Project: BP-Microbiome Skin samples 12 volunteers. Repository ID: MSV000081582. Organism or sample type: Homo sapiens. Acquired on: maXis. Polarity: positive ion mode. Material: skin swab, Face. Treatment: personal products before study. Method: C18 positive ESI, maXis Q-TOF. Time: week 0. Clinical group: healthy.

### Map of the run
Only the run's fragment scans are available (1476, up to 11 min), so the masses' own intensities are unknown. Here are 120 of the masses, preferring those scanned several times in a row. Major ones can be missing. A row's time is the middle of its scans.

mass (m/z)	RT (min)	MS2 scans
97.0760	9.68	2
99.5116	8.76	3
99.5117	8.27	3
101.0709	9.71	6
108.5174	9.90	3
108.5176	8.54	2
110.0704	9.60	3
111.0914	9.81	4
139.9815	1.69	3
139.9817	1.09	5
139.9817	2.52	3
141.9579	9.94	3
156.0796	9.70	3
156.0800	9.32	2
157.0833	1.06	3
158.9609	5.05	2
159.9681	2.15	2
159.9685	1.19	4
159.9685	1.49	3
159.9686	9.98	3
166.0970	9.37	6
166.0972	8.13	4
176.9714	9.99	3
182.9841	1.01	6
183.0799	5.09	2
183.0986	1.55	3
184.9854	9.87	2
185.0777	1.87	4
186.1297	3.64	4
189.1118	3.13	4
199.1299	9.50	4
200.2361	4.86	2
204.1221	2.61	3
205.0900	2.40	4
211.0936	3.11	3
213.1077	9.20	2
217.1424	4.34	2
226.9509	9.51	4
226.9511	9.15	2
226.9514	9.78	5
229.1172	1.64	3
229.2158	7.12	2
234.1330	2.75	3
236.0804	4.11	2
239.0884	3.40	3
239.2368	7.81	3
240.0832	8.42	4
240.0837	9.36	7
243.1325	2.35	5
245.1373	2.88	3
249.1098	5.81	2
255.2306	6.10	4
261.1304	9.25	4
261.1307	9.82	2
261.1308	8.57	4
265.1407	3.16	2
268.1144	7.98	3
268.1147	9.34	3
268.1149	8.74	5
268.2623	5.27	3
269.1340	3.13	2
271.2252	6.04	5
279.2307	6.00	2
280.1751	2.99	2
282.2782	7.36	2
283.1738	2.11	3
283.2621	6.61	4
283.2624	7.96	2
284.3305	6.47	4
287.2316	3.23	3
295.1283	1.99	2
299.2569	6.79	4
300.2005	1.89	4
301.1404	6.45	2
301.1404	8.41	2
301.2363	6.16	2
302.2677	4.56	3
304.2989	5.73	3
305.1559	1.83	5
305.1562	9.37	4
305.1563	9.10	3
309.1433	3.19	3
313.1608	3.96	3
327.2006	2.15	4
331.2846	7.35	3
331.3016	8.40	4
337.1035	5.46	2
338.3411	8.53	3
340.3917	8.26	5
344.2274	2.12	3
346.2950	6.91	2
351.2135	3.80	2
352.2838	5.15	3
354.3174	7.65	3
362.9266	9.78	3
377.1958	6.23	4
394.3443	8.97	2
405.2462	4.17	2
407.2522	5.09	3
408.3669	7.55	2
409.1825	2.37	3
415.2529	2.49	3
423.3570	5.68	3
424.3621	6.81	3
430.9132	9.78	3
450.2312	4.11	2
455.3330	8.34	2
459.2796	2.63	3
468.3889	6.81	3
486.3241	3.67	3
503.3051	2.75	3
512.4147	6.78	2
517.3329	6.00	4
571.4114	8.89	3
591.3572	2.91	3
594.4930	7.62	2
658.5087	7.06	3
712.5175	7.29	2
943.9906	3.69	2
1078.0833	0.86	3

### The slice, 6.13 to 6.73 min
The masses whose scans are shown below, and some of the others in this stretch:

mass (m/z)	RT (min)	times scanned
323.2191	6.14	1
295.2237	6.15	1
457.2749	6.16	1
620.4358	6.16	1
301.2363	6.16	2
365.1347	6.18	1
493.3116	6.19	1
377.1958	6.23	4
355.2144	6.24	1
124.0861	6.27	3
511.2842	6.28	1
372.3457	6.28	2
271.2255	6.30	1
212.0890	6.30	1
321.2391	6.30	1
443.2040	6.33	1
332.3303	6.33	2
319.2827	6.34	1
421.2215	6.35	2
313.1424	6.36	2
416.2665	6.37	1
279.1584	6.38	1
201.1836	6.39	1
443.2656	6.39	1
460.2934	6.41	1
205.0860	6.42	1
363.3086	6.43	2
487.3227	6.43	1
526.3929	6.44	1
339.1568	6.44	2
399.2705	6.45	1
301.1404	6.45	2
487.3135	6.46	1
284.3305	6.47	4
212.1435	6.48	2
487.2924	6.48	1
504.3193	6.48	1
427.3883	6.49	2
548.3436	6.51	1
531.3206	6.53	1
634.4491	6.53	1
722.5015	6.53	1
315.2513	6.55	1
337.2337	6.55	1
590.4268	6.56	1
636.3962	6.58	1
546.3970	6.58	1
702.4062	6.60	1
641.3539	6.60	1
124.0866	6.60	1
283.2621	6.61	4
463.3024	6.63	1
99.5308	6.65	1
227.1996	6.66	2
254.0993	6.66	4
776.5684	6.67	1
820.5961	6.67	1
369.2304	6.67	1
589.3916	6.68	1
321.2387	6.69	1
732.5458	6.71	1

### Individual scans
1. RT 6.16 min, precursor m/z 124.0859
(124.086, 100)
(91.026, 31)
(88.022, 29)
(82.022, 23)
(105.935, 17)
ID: Tentative composition C6H10N3+. A better scan would help confirm this.

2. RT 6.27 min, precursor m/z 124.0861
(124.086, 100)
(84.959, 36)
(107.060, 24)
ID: Likely formula C6H9N3 ([M+H]+, ion C6H10N3+).

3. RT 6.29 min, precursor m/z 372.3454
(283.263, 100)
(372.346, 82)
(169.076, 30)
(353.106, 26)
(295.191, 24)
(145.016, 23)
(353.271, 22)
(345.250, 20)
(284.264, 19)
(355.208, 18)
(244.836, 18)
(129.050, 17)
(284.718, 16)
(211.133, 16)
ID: Tentative composition C22H46NO3+. A better scan would help confirm this. Much of the strong signal is not assigned to this ion.

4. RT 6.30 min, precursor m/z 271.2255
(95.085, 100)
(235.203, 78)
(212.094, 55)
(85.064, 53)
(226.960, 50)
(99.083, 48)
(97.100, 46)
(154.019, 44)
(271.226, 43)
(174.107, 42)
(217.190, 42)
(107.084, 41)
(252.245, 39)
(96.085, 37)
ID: Tentative composition C16H31O3+. A better scan would help confirm this.

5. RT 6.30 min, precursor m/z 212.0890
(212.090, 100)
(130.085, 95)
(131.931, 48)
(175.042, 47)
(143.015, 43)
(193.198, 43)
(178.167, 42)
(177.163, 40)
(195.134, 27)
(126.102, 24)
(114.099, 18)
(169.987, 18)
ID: Tentative composition C8H15NNaO4+. This ion alone may not settle the call.

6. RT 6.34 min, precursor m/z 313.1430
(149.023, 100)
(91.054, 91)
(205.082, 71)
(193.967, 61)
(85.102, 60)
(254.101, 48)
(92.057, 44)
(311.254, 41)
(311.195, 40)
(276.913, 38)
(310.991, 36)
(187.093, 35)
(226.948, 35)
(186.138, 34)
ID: Tentatively Benzyl butyl phthalate, CCCCOC(=O)c1ccccc1C(=O)OCc1ccccc1 or a related isomer (C19H20O4, [M+H]+). Much of the strong signal is not assigned to this ion.

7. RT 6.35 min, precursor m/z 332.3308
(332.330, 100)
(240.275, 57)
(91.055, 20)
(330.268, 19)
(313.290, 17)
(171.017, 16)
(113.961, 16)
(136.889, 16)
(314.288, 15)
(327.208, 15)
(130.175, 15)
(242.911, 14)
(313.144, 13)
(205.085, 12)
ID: Ion formula C23H42N+; adduct and structure open. Much of the strong signal is not assigned to this ion.

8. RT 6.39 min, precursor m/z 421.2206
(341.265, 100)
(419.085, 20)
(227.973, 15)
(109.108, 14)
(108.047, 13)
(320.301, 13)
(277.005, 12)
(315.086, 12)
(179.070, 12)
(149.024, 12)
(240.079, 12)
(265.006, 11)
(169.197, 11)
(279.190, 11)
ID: Tentative composition C18H38NaO7S+. A better scan would help confirm this.

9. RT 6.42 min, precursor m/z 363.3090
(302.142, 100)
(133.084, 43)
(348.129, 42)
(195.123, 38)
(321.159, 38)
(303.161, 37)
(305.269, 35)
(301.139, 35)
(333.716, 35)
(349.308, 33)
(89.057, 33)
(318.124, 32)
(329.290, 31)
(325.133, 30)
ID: Not annotated.

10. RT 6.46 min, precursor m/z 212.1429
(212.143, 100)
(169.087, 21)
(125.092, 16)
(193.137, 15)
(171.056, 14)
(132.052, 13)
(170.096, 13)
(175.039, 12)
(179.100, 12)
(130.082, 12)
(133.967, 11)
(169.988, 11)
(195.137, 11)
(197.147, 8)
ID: Tentative composition C15H18N+.

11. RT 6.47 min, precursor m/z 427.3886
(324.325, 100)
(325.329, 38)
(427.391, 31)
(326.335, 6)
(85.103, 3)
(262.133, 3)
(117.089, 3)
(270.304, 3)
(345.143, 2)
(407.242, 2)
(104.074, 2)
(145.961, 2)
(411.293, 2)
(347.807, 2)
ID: Tentatively carboxymethyl-dimethyl-[3-(octadecanoylamino)propyl]azanium, CCCCCCCCCCCCCCCCCC(=O)NCCC[N+](C)(C)CC(=O)[O-] or a related isomer (C25H50N2O3, [M+H]+). A better scan would help confirm this.
Peak assignments: 324.325 C21H42NO+ (C4H9NO2 lost) | 427.391 C25H51N2O3+ precursor

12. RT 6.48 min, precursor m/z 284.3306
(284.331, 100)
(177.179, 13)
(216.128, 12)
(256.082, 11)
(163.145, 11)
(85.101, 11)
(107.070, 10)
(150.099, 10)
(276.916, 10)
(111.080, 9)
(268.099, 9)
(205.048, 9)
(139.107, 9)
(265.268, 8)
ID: Fragments with one fitting formula: 85.101 C6H13+.

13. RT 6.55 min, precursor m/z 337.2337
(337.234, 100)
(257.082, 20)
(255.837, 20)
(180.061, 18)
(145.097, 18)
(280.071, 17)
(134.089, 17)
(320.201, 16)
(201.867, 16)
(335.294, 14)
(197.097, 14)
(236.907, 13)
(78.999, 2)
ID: Tentative composition C18H34NaO4+. This ion alone may not settle the call. Much of the strong signal is not assigned to this ion.

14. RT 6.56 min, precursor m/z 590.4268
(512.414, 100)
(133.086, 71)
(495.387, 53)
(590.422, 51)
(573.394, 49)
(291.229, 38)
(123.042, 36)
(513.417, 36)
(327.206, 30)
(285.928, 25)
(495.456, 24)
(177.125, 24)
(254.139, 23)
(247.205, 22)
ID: Tentative composition C31H60NO9+.

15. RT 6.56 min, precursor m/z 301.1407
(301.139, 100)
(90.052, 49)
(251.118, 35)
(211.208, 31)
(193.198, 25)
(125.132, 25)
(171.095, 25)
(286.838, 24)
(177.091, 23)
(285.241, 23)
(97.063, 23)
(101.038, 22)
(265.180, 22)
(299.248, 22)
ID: Tentative composition C16H22NaO4+. A better scan would help confirm this. Much of the strong signal is not assigned to this ion.

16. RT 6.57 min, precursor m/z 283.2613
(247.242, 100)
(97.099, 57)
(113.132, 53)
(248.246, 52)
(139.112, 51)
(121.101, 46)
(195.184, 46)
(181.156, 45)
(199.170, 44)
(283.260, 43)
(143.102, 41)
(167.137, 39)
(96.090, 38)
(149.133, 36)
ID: Tentative composition C18H35O2+. Much of the strong signal is not assigned to this ion.

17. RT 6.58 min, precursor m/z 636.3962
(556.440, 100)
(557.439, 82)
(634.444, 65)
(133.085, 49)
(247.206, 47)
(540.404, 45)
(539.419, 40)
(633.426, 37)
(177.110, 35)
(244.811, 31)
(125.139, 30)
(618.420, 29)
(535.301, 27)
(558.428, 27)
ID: Tentative composition C28H62NO12S+. A better scan would help confirm this.

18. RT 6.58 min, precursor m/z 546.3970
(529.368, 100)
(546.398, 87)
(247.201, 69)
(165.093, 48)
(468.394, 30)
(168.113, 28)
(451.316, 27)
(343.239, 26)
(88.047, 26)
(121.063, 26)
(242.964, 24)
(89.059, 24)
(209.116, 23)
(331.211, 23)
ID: Tentative composition C29H56NO8+. A better scan would help confirm this. Much of the strong signal is not assigned to this ion.

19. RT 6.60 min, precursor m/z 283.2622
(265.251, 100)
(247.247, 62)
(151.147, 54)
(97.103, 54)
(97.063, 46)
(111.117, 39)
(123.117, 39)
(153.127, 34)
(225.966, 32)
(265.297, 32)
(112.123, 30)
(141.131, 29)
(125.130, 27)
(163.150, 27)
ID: Ion formula C18H35O2+; adduct and structure open. Much of the strong signal is not assigned to this ion.

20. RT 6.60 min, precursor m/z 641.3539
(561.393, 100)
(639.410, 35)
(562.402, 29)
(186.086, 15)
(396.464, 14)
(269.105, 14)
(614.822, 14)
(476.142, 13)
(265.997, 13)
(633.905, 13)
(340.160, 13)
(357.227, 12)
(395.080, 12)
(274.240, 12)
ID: Tentative composition C28H58NaO12S+. This ion alone may not settle the call.

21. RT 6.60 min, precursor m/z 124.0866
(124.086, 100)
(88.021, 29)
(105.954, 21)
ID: Tentative composition C6H10N3+. A better scan would help confirm this.

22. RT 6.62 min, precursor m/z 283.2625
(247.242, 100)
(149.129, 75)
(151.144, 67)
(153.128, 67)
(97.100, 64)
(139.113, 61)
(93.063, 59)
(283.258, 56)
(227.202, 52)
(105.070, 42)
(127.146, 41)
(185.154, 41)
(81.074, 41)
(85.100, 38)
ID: Losses from the precursor: 2 H2O to 247.242. Fragments with one fitting formula: 153.128 C10H17O+, 97.100 C7H13+, 85.100 C6H13+.

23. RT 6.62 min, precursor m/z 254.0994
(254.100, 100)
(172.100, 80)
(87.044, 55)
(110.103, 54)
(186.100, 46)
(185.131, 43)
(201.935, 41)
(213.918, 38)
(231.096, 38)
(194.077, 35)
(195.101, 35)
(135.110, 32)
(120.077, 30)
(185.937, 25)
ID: Losses from the precursor: C2H4O2 to 194.077. Fragments with one fitting formula: 87.044 C4H7O2+.

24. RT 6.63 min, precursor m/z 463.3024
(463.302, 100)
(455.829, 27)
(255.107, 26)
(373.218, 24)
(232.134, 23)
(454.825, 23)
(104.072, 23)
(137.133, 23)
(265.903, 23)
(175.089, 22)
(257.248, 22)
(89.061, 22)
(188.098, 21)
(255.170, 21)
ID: Ion formula C25H44NaO6+; adduct and structure open. This ion alone may not settle the call. Much of the strong signal is not assigned to this ion.

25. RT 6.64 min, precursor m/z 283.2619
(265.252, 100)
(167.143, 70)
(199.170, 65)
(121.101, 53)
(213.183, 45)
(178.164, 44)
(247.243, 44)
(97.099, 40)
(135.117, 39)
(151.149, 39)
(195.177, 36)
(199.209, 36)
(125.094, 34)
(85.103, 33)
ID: Ion formula C18H35O2+; adduct and structure open. Much of the strong signal is not assigned to this ion.

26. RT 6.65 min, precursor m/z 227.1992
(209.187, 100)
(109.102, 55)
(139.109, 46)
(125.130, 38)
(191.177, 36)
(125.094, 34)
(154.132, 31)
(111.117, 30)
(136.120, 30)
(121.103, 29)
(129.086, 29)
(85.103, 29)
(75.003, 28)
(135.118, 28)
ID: Tentative composition C14H27O2+. Much of the strong signal is not assigned to this ion.

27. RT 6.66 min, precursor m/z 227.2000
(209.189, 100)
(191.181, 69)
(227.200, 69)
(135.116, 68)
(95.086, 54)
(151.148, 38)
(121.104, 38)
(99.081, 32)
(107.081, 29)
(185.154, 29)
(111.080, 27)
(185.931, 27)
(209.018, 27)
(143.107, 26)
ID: Ion formula C14H27O2+; adduct and structure open. Much of the strong signal is not assigned to this ion.

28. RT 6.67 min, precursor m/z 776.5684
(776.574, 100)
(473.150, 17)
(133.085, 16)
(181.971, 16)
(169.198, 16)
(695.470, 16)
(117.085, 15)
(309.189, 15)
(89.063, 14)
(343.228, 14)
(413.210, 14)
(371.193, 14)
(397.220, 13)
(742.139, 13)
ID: Tentative composition C38H82NO14+. A better scan would help confirm this.

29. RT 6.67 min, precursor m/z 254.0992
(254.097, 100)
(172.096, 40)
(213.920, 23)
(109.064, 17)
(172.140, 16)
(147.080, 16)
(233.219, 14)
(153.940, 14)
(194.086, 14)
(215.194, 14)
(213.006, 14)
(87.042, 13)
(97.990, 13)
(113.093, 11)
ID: Tentatively 2-[acetyl(2-acetyloxyethyl)amino]ethyl acetate, CC(=O)OCCN(CCOC(C)=O)C(C)=O (C10H17NO5, [M+Na]+).

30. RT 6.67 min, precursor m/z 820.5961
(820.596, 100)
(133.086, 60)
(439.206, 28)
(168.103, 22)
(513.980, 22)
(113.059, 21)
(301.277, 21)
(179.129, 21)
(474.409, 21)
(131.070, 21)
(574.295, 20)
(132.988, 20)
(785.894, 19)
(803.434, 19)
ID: Tentative composition C40H86NO15+. The call may need more than this one scan.

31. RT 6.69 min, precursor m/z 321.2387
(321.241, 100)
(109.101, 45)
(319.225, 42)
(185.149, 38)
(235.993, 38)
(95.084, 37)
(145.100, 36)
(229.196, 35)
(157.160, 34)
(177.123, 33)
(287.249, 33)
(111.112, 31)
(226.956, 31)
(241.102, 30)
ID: Tentative composition C18H34NaO3+. This ion alone may not settle the call.

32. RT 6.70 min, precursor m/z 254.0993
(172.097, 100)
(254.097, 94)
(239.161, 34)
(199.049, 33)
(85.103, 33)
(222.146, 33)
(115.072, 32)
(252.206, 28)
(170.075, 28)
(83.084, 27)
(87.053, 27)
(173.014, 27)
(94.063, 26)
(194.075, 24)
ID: Fragments with one fitting formula: 85.103 C6H13+, 83.084 C6H11+.

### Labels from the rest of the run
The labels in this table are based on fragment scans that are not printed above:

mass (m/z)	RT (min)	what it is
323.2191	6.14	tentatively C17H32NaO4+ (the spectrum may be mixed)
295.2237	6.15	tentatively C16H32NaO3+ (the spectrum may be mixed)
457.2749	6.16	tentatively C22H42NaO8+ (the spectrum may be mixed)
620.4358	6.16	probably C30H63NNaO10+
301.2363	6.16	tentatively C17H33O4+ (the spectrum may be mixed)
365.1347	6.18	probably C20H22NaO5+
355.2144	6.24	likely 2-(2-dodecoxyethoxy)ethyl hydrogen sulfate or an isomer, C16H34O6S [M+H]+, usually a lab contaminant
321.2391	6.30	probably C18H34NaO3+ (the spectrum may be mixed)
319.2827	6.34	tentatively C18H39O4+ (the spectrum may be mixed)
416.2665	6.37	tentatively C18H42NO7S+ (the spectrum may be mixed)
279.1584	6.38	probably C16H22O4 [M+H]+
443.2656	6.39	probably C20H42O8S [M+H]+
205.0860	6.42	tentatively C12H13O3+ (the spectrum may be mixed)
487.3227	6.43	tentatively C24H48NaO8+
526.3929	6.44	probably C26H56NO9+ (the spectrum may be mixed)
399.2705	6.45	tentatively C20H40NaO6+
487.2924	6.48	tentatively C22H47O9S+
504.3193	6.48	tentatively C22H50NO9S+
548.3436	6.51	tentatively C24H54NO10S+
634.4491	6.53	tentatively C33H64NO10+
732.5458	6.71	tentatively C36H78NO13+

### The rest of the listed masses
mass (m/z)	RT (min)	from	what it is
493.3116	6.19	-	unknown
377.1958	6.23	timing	probably [M+Na]+ of the molecule that gives 355.2144 (likely 2-(2-dodecoxyethoxy)ethyl hydrogen sulfate or an isomer), usually a lab contaminant
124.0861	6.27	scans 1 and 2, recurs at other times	probably C6H9N3 [M+H]+ (perhaps background, or a peak's tail)
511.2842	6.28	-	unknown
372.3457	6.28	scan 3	tentatively C22H46NO3+ (the spectrum may be mixed)
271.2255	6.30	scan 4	tentatively C16H31O3+
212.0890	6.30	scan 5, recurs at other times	tentatively C8H15NNaO4+ (perhaps background, or a peak's tail)
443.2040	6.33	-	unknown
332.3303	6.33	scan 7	probably C23H42N+ (the spectrum may be mixed)
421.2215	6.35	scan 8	tentatively C18H38NaO7S+
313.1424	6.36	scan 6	tentatively Benzyl butyl phthalate or an isomer, C19H20O4 [M+H]+ (the spectrum may be mixed), usually a lab contaminant
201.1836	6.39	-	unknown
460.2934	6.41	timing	probably [M+NH4]+ of the molecule that gives 443.2656 (C20H42O8S)
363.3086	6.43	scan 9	unknown
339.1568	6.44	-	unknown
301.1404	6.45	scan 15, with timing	probably [M+Na]+ of the molecule that gives 279.1584 (C16H22O4)
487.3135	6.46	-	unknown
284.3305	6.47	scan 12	unknown
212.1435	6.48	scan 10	tentatively C15H18N+
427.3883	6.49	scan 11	tentatively carboxymethyl-dimethyl-[3-(octadecanoylamino)propyl]azanium or an isomer, C25H50N2O3 [M+H]+, usually a lab contaminant
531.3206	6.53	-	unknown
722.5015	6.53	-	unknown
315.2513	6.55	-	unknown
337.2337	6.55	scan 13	tentatively C18H34NaO4+ (the spectrum may be mixed)
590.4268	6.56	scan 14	tentatively C31H60NO9+
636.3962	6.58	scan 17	tentatively C28H62NO12S+
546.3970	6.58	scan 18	tentatively C29H56NO8+ (the spectrum may be mixed)
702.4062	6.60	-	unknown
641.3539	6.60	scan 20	tentatively C28H58NaO12S+
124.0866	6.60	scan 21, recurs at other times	tentatively C6H10N3+ (perhaps background, or a peak's tail)
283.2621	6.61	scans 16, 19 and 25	tentatively C18H35O2+ (the spectrum may be mixed)
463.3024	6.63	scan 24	probably C25H44NaO6+ (the spectrum may be mixed)
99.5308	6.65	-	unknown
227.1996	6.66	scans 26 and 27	tentatively C14H27O2+ (the spectrum may be mixed)
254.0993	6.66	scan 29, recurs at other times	tentatively 2-[acetyl(2-acetyloxyethyl)amino]ethyl acetate, C10H17NO5 [M+Na]+, usually a lab contaminant (perhaps background, or a peak's tail)
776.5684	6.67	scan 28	tentatively C38H82NO14+
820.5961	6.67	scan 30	tentatively C40H86NO15+
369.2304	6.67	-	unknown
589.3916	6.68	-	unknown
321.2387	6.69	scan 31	tentatively C18H34NaO3+

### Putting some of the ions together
- At 6.24 min, 2 masses probably come from one molecule, likely 2-(2-dodecoxyethoxy)ethyl hydrogen sulfate or an isomer (C16H34O6S), usually a lab contaminant: 355.2144 [M+H]+ and 377.1958 [M+Na]+.
- At 6.38 min, 2 masses probably come from one molecule, C16H22O4: 279.1584 [M+H]+ and 301.1404 [M+Na]+.
- At 6.39 min, 2 masses probably come from one molecule, C20H42O8S: 443.2656 [M+H]+ and 460.2934 [M+NH4]+.